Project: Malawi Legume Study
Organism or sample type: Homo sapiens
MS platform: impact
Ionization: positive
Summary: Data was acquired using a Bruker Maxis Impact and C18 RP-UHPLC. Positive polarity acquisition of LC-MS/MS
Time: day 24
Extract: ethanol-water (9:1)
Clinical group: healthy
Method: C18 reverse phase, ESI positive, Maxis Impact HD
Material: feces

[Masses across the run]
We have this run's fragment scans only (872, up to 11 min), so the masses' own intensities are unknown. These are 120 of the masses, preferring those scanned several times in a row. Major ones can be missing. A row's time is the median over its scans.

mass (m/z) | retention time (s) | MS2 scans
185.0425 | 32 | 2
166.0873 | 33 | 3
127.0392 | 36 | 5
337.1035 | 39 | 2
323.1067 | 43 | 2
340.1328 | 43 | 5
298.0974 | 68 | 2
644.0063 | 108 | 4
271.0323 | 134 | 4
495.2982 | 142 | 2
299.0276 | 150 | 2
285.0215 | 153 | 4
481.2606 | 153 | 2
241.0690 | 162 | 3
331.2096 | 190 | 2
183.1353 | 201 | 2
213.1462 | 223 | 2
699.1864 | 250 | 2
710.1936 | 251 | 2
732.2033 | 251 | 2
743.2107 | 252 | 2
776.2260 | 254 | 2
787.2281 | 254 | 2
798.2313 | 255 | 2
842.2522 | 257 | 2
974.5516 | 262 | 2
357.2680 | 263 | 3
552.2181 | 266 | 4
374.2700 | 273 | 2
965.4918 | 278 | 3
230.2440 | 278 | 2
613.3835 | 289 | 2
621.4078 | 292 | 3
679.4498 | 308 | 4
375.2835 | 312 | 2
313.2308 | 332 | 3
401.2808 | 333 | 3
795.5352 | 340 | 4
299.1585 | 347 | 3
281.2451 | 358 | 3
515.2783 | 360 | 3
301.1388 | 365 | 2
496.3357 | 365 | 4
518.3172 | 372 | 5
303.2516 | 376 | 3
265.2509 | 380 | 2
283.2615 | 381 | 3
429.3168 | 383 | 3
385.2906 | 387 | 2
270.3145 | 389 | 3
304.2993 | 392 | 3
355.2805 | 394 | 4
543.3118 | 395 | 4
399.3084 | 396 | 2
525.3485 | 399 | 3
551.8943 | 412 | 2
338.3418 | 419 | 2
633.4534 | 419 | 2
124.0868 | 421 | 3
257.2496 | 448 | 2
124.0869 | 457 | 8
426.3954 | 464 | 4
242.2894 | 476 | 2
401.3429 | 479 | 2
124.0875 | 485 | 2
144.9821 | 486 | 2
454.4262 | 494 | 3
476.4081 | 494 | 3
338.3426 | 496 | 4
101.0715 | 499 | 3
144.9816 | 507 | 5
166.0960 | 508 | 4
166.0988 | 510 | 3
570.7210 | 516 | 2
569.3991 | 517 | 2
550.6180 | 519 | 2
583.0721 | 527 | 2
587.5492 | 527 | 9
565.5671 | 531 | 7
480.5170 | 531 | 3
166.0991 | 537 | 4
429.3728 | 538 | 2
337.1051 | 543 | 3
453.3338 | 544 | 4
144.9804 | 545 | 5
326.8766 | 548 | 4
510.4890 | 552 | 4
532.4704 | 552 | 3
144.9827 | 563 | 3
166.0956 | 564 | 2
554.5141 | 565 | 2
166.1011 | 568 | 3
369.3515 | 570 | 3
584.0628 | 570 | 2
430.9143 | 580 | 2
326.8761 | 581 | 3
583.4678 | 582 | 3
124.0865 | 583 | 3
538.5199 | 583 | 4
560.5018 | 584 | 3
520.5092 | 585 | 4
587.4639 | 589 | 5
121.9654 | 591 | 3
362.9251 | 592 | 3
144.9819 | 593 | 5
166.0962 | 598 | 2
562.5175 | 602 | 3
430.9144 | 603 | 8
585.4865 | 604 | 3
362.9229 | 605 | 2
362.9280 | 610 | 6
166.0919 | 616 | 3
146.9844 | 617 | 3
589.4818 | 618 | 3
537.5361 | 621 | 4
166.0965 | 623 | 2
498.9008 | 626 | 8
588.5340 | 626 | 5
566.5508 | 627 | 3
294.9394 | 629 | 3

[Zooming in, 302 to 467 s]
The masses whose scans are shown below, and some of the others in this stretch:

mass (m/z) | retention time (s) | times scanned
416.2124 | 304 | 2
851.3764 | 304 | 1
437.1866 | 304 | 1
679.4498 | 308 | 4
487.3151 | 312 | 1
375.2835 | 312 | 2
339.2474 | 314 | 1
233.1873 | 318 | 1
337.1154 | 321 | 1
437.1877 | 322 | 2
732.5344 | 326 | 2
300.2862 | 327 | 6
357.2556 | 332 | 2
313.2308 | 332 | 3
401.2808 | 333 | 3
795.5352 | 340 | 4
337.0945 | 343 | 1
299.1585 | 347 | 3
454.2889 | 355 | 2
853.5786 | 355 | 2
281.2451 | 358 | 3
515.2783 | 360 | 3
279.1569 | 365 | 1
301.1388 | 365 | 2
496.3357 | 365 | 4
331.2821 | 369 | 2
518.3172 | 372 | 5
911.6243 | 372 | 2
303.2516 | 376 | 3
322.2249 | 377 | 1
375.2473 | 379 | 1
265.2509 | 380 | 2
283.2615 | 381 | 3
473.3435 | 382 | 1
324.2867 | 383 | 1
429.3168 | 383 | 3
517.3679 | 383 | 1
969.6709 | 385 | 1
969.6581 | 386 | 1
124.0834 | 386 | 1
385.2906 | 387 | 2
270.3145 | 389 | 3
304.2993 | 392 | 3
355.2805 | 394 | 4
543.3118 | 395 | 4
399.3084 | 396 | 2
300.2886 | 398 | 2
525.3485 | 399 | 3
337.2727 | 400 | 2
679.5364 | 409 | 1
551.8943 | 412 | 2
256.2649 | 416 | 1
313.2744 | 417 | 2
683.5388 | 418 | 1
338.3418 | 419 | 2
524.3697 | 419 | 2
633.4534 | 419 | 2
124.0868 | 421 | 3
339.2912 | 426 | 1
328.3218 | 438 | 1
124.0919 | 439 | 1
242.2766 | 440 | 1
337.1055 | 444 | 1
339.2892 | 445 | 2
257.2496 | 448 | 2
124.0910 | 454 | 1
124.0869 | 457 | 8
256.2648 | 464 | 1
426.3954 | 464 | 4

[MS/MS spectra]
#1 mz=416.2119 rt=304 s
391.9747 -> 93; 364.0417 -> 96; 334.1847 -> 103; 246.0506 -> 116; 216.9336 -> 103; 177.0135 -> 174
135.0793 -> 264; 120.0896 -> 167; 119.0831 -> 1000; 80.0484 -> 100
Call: Unknown.

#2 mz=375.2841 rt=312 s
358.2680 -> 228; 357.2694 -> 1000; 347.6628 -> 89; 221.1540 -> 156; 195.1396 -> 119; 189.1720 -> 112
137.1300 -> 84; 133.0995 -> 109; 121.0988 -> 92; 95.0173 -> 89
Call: Not annotated.

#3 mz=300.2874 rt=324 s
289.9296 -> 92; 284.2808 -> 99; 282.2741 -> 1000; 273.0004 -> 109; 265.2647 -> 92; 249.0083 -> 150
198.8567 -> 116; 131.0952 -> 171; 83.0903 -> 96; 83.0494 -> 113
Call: Composition C18H38NO2+; not identified further. This scan alone may not settle the call.

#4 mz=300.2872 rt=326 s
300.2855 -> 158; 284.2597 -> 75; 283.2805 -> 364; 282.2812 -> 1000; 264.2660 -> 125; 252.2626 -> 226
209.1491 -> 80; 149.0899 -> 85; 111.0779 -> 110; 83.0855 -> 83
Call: Likely formula C18H37NO2 ([M+H]+, ion C18H38NO2+). This scan alone may not settle the call. Estimated probability 0.71.
Peak assignments:
  83.0855: C6H11+
  282.2812: C18H36NO+
  284.2597: C17H34NO2+
Candidates for C18H37NO2 [M+H]+, with the chance of each:
  3-dehydro-sphinganine, CCCCCCCCCCCCCCCC(=O)C(N)CO: 8%
  none of these: 92%

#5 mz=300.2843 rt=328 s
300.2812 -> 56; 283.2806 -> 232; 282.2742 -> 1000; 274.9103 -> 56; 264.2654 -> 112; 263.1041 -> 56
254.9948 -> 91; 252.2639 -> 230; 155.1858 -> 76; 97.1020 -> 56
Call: Neutral losses: H2O to 282.2742. By mass alone: 97.1020 C7H13+.

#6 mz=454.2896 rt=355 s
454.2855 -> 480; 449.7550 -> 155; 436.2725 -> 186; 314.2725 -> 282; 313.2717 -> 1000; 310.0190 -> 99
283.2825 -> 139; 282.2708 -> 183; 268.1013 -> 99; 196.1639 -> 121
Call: Composition C21H45NO7P+; not identified further. This scan alone may not settle the call.

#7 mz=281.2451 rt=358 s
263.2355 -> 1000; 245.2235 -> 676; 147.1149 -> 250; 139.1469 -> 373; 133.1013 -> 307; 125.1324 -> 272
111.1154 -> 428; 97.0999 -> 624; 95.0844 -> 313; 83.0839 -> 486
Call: Neutral losses: H2O to 263.2355, 2 H2O to 245.2235. By mass alone: 139.1469 C10H19+.

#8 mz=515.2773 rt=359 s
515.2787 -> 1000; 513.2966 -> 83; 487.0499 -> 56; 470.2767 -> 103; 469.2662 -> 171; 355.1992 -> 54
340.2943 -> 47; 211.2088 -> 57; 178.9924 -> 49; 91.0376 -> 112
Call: Best ion formula, uncertain: C24H45NaO8P+. Another ion of the same compound would help confirm this.

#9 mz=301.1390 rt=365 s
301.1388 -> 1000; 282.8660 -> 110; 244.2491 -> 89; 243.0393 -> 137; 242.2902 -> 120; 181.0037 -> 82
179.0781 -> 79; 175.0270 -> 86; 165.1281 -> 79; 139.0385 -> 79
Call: Best ion formula, uncertain: C16H22NaO4+. This scan alone may not settle the call.

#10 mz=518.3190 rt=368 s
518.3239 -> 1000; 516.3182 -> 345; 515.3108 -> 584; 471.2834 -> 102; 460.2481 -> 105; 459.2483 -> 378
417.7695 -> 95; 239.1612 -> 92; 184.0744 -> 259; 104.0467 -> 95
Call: Composition C24H50NNaO7P+; not identified further. This scan alone may not settle the call.

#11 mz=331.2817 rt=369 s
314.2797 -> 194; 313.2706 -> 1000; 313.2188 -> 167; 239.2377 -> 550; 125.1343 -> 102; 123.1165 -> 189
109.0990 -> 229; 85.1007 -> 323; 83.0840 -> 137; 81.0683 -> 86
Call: Composition C19H39O4+; not identified further. This scan alone may not settle the call.

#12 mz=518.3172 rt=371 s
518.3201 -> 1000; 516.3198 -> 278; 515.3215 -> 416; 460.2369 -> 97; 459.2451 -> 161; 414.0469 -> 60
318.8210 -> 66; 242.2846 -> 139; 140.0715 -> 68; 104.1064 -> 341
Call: Neutral losses: C3H9N to 459.2451. By mass alone: 140.0715 C7H10NO2+, 104.1064 C5H14NO+. Commonly read as 104.1064 (choline), though other structures fit.

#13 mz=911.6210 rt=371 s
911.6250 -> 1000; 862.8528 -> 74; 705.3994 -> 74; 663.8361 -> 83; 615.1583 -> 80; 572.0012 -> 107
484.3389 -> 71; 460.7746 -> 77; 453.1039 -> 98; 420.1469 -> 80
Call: Composition C45H92NaO16+; not identified further. Another ion of the same compound would help confirm this.

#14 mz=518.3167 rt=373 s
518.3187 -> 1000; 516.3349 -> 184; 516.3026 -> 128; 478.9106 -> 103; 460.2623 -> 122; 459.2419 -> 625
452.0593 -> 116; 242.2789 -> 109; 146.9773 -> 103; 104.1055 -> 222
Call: Neutral losses: C3H9N to 459.2419.

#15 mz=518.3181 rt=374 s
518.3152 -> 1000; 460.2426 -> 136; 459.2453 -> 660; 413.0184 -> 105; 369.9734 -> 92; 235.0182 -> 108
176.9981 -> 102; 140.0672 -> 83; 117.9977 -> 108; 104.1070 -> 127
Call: Neutral losses: C3H9N to 459.2453. By mass alone: 104.1070 C5H14NO+. Commonly read as 104.1070 (choline), though other structures fit. Ranked ion formulas (unconfirmed): C24H50NNaO7P+, score 0.17.

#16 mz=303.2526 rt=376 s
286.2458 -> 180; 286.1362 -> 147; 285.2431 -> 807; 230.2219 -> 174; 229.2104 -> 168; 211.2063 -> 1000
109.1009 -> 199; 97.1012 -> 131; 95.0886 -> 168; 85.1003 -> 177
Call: Tentatively the lipid MG 14:0 (C17H34O4, [M+H]+). This scan alone may not settle the call. Estimated probability 0.52.
Peak assignments:
  85.1003: C6H13+
  97.1012: C7H13+
  109.1009: C8H13+
  211.2063: C14H27O+
  285.2431: C17H33O3+

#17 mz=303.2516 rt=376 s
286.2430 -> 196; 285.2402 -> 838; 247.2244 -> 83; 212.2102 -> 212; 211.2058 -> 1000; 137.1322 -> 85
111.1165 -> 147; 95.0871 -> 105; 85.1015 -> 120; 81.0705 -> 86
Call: Composition C17H35O4+; not identified further. This scan alone may not settle the call.

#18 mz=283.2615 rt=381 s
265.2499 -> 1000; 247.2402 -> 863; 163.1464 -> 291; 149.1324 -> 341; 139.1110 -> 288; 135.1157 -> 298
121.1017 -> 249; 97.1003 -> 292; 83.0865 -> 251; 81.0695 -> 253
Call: Composition C18H35O2+; not identified further. Estimated probability 1.00.
Peak assignments:
  81.0695: C6H9+
  83.0865: C6H11+
  97.1003: C7H13+
  121.1017: C9H13+
  135.1157: C10H15+
  139.1110: C9H15O+
  149.1324: C11H17+
  247.2402: C18H31+

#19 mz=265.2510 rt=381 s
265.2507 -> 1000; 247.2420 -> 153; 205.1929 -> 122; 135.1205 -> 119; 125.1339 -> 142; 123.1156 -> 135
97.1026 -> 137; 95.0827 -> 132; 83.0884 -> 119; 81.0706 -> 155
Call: Best ion formula, uncertain: C18H33O+.

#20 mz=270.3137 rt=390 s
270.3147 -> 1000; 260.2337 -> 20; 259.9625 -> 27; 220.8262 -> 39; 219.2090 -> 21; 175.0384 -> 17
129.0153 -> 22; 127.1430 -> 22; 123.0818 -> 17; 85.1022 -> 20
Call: Best ion formula, uncertain: C18H40N+. This scan alone may not settle the call.

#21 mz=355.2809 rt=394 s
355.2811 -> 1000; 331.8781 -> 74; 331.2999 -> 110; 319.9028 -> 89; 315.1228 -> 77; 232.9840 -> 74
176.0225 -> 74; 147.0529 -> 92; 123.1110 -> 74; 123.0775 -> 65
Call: Best ion formula, uncertain: C19H40NaO4+. Another ion of the same compound would help confirm this.

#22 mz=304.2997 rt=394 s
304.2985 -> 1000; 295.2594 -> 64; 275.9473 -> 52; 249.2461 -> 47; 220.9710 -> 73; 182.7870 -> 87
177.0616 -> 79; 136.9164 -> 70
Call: Best ion formula, uncertain: C21H38N+.

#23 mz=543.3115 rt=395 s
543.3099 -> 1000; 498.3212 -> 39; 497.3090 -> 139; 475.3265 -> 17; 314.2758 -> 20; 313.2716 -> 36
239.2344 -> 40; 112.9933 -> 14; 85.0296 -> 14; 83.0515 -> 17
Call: Neutral losses: CH2O2 to 497.3090. By mass alone: 85.0296 C4H5O2+.

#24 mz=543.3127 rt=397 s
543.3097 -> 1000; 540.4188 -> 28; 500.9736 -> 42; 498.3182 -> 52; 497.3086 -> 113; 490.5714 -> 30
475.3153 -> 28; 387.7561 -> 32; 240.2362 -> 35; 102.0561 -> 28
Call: Neutral losses: CH2O2 to 497.3086. By mass alone: 102.0561 C4H8NO2+.

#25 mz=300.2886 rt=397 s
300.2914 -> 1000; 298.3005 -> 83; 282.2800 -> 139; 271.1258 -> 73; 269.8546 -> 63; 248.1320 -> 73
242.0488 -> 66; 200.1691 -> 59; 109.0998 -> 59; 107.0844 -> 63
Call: Best ion formula, uncertain: C18H38NO2+.

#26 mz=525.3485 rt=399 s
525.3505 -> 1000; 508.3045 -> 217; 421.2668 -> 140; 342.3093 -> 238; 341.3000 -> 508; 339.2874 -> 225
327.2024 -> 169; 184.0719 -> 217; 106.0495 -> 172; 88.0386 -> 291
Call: By mass alone: 106.0495 C3H8NO3+, 88.0386 C3H6NO2+.

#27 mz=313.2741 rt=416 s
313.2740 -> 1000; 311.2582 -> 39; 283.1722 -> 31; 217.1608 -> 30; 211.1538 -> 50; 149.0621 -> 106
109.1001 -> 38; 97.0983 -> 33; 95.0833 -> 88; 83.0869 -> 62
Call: Likely formula C19H36O3 ([M+H]+, ion C19H37O3+).

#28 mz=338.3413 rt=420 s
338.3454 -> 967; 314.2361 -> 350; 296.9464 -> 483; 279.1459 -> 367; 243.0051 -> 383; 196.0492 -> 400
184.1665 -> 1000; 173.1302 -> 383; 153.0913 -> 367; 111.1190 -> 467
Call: Best ion formula, uncertain: C22H44NO+. This scan alone may not settle the call.

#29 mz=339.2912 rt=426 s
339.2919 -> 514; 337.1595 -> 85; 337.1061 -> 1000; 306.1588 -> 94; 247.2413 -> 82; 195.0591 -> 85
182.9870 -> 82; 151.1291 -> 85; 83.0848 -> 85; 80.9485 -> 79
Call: Composition C21H39O3+; not identified further. This scan alone may not settle the call.

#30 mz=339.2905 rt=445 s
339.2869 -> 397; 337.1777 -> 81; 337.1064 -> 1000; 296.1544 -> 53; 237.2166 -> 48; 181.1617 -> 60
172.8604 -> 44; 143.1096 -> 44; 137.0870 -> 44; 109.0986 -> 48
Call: Best ion formula, uncertain: C21H39O3+. This scan alone may not settle the call. Much of the strong signal is not assigned to this ion.

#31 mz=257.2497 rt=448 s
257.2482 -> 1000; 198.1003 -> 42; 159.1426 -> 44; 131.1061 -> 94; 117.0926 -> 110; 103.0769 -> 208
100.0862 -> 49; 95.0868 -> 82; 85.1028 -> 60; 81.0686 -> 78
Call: Best ion formula, uncertain: C16H33O2+. This scan alone may not settle the call.

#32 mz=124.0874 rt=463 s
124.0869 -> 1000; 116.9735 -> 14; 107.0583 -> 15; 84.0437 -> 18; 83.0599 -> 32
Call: Best ion formula, uncertain: C6H10N3+. This scan alone may not settle the call.

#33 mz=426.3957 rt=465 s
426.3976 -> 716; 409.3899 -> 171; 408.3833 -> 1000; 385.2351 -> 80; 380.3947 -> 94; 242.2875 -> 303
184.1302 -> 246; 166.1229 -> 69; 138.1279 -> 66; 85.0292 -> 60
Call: Composition C26H52NO3+; not identified further. This scan alone may not settle the call. Estimated probability 0.96.
Peak assignments:
  85.0292: C4H5O2+
  138.1279: C9H16N+
  166.1229: C10H16NO+
  408.3833: C26H50NO2+
  426.3976: precursor

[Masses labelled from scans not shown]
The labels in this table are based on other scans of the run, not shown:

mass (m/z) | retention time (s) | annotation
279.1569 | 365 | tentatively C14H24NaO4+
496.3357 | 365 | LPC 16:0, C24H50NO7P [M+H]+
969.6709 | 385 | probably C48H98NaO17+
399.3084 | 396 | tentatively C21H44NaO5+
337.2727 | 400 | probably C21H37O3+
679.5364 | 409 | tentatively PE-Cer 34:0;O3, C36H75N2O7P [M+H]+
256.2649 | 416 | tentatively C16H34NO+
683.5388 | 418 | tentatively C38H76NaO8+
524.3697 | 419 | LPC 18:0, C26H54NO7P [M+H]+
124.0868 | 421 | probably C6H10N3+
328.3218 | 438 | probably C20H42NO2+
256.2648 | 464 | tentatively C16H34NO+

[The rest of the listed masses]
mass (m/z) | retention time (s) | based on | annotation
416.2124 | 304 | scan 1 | unassigned
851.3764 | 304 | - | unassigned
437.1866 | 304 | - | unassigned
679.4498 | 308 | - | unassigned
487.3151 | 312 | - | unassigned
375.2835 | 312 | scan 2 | unassigned
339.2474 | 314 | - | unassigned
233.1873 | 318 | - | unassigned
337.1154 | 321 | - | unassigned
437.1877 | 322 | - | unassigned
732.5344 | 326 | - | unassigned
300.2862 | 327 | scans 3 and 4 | probably C18H37NO2 [M+H]+
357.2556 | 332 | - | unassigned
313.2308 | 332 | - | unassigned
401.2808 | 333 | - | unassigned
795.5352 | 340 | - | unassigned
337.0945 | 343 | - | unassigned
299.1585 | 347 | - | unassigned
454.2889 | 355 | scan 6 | probably C21H45NO7P+
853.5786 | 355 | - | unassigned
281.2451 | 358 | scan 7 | unassigned
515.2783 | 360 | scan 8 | tentatively C24H45NaO8P+
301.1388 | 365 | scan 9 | tentatively C16H22NaO4+
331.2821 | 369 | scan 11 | probably C19H39O4+
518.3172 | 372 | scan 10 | probably C24H50NNaO7P+
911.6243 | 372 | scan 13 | probably C45H92NaO16+
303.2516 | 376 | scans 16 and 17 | tentatively MG 14:0, C17H34O4 [M+H]+
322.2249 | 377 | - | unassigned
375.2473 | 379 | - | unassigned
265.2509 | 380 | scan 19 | tentatively C18H33O+
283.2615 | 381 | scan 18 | C18H35O2+
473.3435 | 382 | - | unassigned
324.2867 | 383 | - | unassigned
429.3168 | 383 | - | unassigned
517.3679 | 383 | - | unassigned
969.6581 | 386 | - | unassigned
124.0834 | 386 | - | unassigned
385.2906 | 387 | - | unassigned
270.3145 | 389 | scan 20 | tentatively C18H40N+
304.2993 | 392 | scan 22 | tentatively C21H38N+
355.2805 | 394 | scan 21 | tentatively C19H40NaO4+
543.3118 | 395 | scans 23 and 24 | unassigned
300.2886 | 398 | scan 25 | tentatively C18H38NO2+
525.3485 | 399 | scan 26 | unassigned
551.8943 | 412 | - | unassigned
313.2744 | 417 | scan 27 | probably C19H36O3 [M+H]+
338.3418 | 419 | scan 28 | tentatively C22H44NO+
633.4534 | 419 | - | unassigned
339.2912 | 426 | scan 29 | probably C21H39O3+
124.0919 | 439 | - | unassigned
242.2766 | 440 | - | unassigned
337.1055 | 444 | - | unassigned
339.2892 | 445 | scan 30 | tentatively C21H39O3+ (the spectrum may be mixed)
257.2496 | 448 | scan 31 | tentatively C16H33O2+
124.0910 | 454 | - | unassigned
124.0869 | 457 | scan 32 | tentatively C6H10N3+
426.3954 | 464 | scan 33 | probably C26H52NO3+